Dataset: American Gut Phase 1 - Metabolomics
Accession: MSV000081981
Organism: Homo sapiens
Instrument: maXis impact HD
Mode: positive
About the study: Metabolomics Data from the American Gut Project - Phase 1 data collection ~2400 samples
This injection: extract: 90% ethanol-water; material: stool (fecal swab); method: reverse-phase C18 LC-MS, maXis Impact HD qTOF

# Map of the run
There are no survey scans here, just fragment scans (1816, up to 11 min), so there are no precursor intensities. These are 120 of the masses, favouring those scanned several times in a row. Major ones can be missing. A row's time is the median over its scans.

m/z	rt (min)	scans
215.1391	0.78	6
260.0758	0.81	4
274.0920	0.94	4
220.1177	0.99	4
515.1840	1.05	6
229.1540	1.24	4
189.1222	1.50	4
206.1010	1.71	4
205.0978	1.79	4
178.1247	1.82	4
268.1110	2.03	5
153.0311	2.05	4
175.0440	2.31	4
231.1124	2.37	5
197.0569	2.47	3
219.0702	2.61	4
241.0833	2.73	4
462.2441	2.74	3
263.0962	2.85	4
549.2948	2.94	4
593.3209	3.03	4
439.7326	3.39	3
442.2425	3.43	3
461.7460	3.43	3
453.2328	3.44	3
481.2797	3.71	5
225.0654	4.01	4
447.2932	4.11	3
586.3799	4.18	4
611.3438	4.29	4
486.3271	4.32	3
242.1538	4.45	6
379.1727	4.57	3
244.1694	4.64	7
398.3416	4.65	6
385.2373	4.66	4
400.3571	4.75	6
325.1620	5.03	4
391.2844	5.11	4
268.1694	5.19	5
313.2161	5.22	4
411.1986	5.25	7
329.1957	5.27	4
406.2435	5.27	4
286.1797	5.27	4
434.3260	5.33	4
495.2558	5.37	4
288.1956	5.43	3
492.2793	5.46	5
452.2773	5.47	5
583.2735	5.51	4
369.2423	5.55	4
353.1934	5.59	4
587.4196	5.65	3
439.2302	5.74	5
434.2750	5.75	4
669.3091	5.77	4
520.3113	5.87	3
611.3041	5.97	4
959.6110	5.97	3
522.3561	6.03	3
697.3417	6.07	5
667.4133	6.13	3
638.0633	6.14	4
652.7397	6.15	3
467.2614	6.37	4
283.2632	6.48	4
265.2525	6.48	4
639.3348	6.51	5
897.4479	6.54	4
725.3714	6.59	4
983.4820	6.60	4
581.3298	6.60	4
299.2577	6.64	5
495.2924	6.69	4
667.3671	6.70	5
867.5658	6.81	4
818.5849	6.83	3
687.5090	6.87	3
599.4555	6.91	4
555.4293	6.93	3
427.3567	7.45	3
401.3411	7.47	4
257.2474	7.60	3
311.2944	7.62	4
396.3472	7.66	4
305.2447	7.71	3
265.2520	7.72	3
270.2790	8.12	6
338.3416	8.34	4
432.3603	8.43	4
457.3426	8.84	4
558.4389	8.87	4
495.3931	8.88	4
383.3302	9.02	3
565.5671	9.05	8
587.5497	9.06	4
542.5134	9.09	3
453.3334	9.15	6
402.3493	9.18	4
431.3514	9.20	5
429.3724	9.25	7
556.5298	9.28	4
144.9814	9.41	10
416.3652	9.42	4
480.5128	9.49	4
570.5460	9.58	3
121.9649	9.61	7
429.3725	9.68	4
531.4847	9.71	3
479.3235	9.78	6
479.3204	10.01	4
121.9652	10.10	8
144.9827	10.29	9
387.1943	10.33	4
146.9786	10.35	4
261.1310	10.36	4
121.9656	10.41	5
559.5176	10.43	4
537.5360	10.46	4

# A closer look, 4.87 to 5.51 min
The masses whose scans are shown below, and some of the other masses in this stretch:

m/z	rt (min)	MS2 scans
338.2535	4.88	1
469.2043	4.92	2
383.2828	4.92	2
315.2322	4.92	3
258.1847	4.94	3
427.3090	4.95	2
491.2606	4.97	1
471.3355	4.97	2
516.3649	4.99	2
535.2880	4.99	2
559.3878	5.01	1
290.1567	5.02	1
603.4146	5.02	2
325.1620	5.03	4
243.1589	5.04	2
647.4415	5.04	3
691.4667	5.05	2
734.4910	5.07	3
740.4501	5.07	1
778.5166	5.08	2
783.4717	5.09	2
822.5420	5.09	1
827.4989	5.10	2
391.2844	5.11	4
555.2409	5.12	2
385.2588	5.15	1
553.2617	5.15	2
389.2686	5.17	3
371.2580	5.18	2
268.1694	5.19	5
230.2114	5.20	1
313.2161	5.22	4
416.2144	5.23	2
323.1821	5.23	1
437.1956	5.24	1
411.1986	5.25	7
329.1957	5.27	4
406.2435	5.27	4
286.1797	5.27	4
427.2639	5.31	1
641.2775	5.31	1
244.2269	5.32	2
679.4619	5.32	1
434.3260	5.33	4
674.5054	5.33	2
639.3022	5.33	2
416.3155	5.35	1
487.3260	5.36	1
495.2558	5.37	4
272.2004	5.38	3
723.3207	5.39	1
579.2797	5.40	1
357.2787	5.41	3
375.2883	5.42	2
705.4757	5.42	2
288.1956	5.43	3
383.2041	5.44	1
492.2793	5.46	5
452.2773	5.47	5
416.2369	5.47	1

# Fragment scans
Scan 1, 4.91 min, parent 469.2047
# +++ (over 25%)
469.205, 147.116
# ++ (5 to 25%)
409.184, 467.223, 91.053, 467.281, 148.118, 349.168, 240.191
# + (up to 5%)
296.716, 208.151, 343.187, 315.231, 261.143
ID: Best ion formula, uncertain: C21H34NaO10+. A better scan would help confirm this.

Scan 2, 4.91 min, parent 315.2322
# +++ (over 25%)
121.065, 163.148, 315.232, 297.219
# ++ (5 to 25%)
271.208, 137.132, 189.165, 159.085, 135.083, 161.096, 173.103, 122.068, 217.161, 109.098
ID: Likely formula C21H30O2 ([M+H]+, ion C21H31O2+). A better scan would help confirm this. Confidence 0.76.
Peaks:
315.232: precursor
297.219: C21H29O+
163.148: C12H19+
161.096: C11H13O+
137.132: C10H17+
121.065: C8H9O+
Chance of each structure for C21H30O2 [M+H]+:
0.11 CCC1(O)CCC2C3CCC4=CC(=O)C=CC4(C)C3CCC21C
0.06 CC1CC2C3CCC4=CC(=O)C=CC4(C)C3CCC2(C)C1(C)O
0.05 CC1CC2(C)C(CCC2(C)O)C2CCC3=CC(=O)C=CC3(C)C12
0.04 17beta-Hydroxy-7alpha,17-dimethylandrosta-1,4-dien-3-one, CC1CC2=CC(=O)C=CC2(C)C2CCC3(C)C(CCC3(C)O)C12
0.74 none of these

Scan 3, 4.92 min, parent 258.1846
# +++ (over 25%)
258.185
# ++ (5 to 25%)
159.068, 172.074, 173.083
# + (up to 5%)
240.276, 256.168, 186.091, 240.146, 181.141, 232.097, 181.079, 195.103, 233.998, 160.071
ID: [M+H]+ of C17H23NO; best candidate, uncertain: 2-n-octyl-4-hydroxyquinoline, CCCCCCCCc1cc(=O)c2ccccc2[nH]1. Confidence 0.59. Class: Quinolines and derivatives.
Peaks:
258.185: precursor
186.091: C12H12NO+
173.083: C11H11NO+•
172.074: C11H10NO+
159.068: C10H9NO+•
Chance of each structure for C17H23NO [M+H]+:
0.59 2-n-octyl-4-hydroxyquinoline, CCCCCCCCc1cc(=O)c2ccccc2[nH]1
0.05 2-(6-methylheptyl)-1H-quinolin-4-one, CC(C)CCCCCc1cc(=O)c2ccccc2[nH]1
0.04 2-(4-methylheptyl)-1H-quinolin-4-one, CCCC(C)CCCc1cc(=O)c2ccccc2[nH]1
0.32 none of these

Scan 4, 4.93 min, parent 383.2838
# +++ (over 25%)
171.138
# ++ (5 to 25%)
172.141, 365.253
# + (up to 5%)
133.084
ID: Best ion formula, uncertain: C18H40NO7+. What was isolated is the M+1 isotope of that ion. Confidence 0.54.

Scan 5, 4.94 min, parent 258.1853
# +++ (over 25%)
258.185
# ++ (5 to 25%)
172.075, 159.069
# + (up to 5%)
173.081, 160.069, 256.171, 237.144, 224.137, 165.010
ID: Composition C17H24NO+; not identified further. A better scan would help confirm this.

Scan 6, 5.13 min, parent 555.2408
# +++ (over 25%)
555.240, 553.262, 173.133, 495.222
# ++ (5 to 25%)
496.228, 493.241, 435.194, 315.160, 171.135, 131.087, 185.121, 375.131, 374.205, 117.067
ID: Best ion formula, uncertain: C25H40NaO12+. A better scan would help confirm this.

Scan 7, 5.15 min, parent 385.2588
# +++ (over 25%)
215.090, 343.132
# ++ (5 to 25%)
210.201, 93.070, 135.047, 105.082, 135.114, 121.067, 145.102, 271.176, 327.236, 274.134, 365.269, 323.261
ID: Low-mass fragments fit 145.102 C11H13+, 93.070 C7H9+.

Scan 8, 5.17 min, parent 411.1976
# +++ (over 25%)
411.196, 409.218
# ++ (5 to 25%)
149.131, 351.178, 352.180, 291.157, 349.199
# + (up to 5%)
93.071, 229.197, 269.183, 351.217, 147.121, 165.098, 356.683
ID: Composition C19H32NaO8+; not identified further. A better scan would help confirm this.

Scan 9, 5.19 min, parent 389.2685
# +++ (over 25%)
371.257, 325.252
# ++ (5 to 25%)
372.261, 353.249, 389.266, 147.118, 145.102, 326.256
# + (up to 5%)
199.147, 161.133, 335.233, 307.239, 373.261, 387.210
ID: Composition C24H37O4+; not identified further. A better scan would help confirm this. Confidence 0.97.
Peaks:
389.266: precursor
371.257: C24H35O3+
325.252: C23H33O+
199.147: C15H19+

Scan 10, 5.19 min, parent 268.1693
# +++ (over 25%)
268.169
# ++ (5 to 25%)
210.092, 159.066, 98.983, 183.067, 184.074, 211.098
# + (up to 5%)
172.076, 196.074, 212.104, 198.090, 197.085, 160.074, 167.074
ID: Best ion formula, uncertain: C18H22NO+. A better scan would help confirm this. Confidence 0.83.
Peaks:
268.169: precursor
211.098: C14H13NO+•
210.092: C14H12NO+
198.090: C13H12NO+
183.067: C12H9NO+•
172.076: C11H10NO+
160.074: C10H10NO+
Chance of each structure for C18H21NO [M+H]+:
0.13 CCCC(C)=C1CC1c1[nH]c2ccccc2c(=O)c1C
0.08 CCCCC=C1CC1c1[nH]c2ccccc2c(=O)c1C
0.04 2,4-di(propan-2-yl)dibenzofuran-3-amine, CC(C)c1cc2c(oc3ccccc32)c(C(C)C)c1N
0.75 none of these

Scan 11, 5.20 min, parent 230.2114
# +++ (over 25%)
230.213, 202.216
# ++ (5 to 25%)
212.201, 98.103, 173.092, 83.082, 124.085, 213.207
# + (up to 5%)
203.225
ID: Losses from the precursor: H2O to 212.201, CO to 202.216. Formula candidates: C13H28NO2+, score 0.89. Top candidate: [M+H]+ of C13H27NO2. Assuming C13H28NO2+: peaks explained: 212.201 C13H26NO+, 202.216 C12H28NO+.

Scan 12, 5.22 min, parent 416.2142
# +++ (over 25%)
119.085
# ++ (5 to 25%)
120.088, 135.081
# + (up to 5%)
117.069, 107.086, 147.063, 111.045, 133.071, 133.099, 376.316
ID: Low-mass fragments fit 135.081 C9H11O+, 119.085 C9H11+.

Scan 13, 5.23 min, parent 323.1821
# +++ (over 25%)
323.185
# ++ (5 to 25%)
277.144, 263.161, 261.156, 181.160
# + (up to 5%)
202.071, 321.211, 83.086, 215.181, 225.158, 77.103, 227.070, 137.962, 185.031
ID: Losses from the precursor: C2H4O2 to 263.161.

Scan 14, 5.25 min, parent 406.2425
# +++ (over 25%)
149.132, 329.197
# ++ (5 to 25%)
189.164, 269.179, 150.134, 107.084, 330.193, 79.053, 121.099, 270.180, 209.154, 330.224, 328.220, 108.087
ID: Best ion formula, uncertain: C19H36NO8+. A better scan would help confirm this. Confidence 0.86.
Peaks:
329.197: C17H29O6+
189.164: C14H21+
149.132: C11H17+
107.084: C8H11+
Chance of each structure for C19H32O8 [M+NH4]+:
0.06 icariside B5, CC1=CC(=O)CC(C)(C)C1(O)CCC(C)OC1OC(CO)C(O)C(O)C1O
0.04 Rehmaionoside C, CC(=O)C=CC1(O)C(C)(C)CCCC1(C)OC1OC(CO)C(O)C(O)C1O
0.90 none of these

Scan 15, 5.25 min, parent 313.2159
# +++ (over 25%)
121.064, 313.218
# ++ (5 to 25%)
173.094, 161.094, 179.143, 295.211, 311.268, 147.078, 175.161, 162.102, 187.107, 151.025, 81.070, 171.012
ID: Likely formula C21H28O2 ([M+H]+, ion C21H29O2+). Confidence 0.71. Class: Steroids and steroid derivatives.
Peaks:
313.218: precursor
179.143: C12H19O+
121.064: C8H9O+
81.070: C6H9+
Chance of each structure for C21H28O2 [M+H]+:
0.25 Delta(1)-progesterone, CC(=O)C1CCC2C3CCC4=CC(=O)C=CC4(C)C3CCC12C
0.15 18-hydroxypregna-1,4,20-trien-3-one, C=CC1CCC2C3CCC4=CC(=O)C=CC4(C)C3CCC12CO
0.07 CCCC12CCC3C(CCC4=CC(=O)C=CC43C)C1CCC2=O
0.03 CCC1C(=O)CC2C3CCC4=CC(=O)C=CC4(C)C3CCC12C (in silico)
0.50 none of these

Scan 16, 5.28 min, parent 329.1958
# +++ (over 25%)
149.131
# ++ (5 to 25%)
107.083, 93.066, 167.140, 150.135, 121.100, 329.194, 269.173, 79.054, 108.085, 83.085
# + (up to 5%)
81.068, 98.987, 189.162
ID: Likely formula C17H28O6 ([M+H]+, ion C17H29O6+). A better scan would help confirm this. Confidence 0.88.
Peaks:
329.194: precursor
269.173: C15H25O4+
149.131: C11H17+
121.100: C9H13+
83.085: C6H11+
79.054: C6H7+

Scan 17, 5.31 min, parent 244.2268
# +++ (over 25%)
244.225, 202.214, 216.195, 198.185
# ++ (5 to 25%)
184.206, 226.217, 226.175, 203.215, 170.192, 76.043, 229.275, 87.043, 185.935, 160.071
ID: Best ion formula, uncertain: C14H30NO2+. A better scan would help confirm this.

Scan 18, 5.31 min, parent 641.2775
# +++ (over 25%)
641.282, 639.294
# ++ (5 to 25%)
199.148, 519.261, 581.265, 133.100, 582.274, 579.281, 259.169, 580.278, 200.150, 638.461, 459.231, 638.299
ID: Low-mass fragments fit 133.100 C10H13+.

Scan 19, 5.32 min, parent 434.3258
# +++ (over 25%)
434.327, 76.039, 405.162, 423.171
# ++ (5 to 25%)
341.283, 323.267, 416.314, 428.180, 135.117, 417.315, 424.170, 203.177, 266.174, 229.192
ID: Likely Glycolithocholic acid, CC(CCC(=O)NCC(=O)O)C1CCC2C3CCC4CC(O)CCC4(C)C3CCC12C or a close isomer (C26H43NO4, [M+H]+). Confidence 0.89. Class: Steroids and steroid derivatives.
Peaks:
434.327: precursor
416.314: C26H42NO3+
341.283: C24H37O+
266.174: C15H24NO3+
135.117: C10H15+
76.039: C2H6NO2+
Chance of each structure for C26H43NO4 [M+H]+:
0.22 Glycolithocholic acid, CC(CCC(=O)NCC(=O)O)C1CCC2C3CCC4CC(O)CCC4(C)C3CCC12C
0.04 CC(CCC(=O)O)C1CCC2C3CCC4CC(OC(=O)CN)CCC4(C)C3CCC12C
0.74 none of these

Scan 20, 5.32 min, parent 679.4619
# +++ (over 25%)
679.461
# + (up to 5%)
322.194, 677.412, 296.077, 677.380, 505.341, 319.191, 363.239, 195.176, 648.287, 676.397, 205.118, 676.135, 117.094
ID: Best ion formula, uncertain: C33H68NaO12+. This ion alone may not settle the call.

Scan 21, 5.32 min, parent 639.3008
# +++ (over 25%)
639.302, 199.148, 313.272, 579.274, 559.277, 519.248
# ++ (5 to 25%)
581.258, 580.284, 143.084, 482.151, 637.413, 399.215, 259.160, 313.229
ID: Low-mass fragments fit 143.084 C11H11+.

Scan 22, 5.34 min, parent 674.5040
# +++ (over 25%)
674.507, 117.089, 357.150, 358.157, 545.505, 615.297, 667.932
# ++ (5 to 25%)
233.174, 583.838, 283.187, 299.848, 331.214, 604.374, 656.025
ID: Best ion formula, uncertain: C33H72NO12+. A better scan would help confirm this. Some main peaks are unassigned, so the spectrum may be mixed.

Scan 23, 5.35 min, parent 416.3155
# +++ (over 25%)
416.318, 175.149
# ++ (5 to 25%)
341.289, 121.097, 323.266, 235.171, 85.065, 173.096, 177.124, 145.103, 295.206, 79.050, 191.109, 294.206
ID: Low-mass fragments fit 85.065 C5H9O+.

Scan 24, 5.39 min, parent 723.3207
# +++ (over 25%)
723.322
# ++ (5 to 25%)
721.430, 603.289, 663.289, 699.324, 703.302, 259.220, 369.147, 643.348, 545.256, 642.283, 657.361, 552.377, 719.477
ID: Best ion formula, uncertain: C34H52NaO15+. A better scan would help confirm this.

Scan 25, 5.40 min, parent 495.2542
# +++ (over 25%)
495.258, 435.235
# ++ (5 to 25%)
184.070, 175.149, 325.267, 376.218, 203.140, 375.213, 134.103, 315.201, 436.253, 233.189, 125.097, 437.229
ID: Not annotated.

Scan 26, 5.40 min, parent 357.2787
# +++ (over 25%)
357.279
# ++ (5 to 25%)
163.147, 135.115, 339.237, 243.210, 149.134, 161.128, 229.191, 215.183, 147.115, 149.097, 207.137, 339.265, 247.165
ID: Composition C24H37O2+; not identified further.

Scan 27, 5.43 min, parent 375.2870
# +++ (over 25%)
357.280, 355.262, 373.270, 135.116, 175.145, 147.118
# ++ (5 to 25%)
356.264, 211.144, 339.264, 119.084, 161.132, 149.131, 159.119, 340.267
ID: Best ion formula, uncertain: C24H39O3+.

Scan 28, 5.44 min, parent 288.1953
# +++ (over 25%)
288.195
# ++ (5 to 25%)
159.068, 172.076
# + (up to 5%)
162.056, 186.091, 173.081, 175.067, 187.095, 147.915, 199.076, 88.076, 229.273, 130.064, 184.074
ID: Composition C18H26NO2+; not identified further. A better scan would help confirm this. Confidence 0.95.
Peaks:
288.195: precursor
186.091: C12H12NO+
172.076: C11H10NO+
159.068: C10H9NO+•

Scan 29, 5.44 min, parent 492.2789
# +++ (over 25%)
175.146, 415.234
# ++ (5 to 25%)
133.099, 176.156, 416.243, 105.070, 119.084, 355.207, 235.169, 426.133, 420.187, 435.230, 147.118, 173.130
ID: Composition C23H42NO10+; not identified further. A better scan would help confirm this. Some main peaks are unassigned, so the spectrum may be mixed.

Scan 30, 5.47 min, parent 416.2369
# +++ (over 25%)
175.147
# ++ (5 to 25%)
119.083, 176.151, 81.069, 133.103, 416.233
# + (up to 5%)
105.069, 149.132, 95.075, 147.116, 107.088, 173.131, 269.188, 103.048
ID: [M+H]+ of C23H33N3O2S; best candidate, uncertain: Cc1cc(C(C)(C)C)cc(C)c1CN1CCN(c2ccc(S(N)(=O)=O)cc2)CC1. Confidence 0.50.
Peaks:
416.233: precursor
175.147: C13H19+
149.132: C11H17+
105.069: C8H9+
81.069: C6H9+
Chance of each structure for C23H33N3O2S [M+H]+:
0.50 Cc1cc(C(C)(C)C)cc(C)c1CN1CCN(c2ccc(S(N)(=O)=O)cc2)CC1
0.50 none of these

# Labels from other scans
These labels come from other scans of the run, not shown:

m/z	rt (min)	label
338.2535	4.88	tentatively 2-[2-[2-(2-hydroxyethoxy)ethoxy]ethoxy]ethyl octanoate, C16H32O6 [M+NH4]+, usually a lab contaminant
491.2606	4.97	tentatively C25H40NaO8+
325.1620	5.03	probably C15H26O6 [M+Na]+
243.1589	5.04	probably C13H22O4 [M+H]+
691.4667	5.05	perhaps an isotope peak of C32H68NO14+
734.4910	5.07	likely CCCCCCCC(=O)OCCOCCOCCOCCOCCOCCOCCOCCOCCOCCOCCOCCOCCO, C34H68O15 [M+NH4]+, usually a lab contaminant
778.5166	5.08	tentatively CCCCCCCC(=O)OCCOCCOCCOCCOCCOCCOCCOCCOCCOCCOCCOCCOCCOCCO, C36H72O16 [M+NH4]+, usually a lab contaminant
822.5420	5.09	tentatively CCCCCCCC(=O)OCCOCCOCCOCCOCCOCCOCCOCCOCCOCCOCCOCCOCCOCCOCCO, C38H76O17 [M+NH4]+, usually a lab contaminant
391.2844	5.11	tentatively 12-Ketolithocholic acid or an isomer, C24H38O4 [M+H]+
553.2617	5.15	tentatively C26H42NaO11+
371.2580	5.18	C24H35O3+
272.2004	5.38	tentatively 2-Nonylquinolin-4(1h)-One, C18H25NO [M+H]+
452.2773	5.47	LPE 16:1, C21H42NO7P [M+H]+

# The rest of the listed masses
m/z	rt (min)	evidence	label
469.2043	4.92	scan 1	tentatively C21H34NaO10+
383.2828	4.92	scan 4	perhaps an isotope peak of C18H40NO7+
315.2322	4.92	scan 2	probably C21H30O2 [M+H]+
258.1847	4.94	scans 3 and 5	tentatively 2-n-octyl-4-hydroxyquinoline, C17H23NO [M+H]+
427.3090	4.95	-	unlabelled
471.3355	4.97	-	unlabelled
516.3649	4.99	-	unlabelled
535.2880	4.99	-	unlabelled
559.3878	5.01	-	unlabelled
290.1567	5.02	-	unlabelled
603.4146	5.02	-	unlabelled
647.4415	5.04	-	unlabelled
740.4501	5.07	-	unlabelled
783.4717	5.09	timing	probably [M+Na]+ of the molecule that gives 778.5166 (C36H72O16), usually a lab contaminant
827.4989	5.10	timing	probably [M+Na]+ of the molecule that gives 822.5420 (C38H76O17), usually a lab contaminant
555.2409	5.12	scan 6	tentatively C25H40NaO12+
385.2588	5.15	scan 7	unlabelled
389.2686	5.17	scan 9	probably C24H37O4+
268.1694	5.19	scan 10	tentatively C18H22NO+
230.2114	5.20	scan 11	unlabelled
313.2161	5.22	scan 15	probably C21H28O2 [M+H]+
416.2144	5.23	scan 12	unlabelled
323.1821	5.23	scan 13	unlabelled
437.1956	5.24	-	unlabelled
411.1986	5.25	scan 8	probably C19H32NaO8+
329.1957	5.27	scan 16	probably C17H28O6 [M+H]+
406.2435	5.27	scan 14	tentatively C19H36NO8+
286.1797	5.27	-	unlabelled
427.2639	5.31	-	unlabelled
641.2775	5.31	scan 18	unlabelled
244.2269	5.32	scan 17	tentatively C14H30NO2+
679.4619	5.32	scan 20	tentatively C33H68NaO12+
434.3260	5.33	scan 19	likely Glycolithocholic acid or an isomer, C26H43NO4 [M+H]+
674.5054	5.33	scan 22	tentatively C33H72NO12+ (the spectrum may be mixed)
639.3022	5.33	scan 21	unlabelled
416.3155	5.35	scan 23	unlabelled
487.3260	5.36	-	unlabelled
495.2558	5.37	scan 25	unlabelled
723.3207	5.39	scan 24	tentatively C34H52NaO15+
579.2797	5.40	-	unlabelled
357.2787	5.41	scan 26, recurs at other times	probably C24H37O2+ (perhaps background, or a peak's tail)
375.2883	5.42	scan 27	tentatively C24H39O3+
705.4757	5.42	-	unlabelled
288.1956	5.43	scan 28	probably C18H26NO2+
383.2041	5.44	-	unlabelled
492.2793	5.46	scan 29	probably C23H42NO10+ (the spectrum may be mixed)
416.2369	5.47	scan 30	tentatively Cc1cc(C(C)(C)C)cc(C)c1CN1CCN(c2ccc(S(N)(=O)=O)cc2)CC1, C23H33N3O2S [M+H]+

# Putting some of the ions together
- At 5.08 min, 2 masses probably come from one molecule, tentatively CCCCCCCC(=O)OCCOCCOCCOCCOCCOCCOCCOCCOCCOCCOCCOCCOCCOCCO (C36H72O16), usually a lab contaminant: 778.5166 [M+NH4]+ and 783.4717 [M+Na]+.
- At 5.09 min, 2 masses probably come from one molecule, tentatively CCCCCCCC(=O)OCCOCCOCCOCCOCCOCCOCCOCCOCCOCCOCCOCCOCCOCCOCCO (C38H76O17), usually a lab contaminant: 822.5420 [M+NH4]+ and 827.4989 [M+Na]+.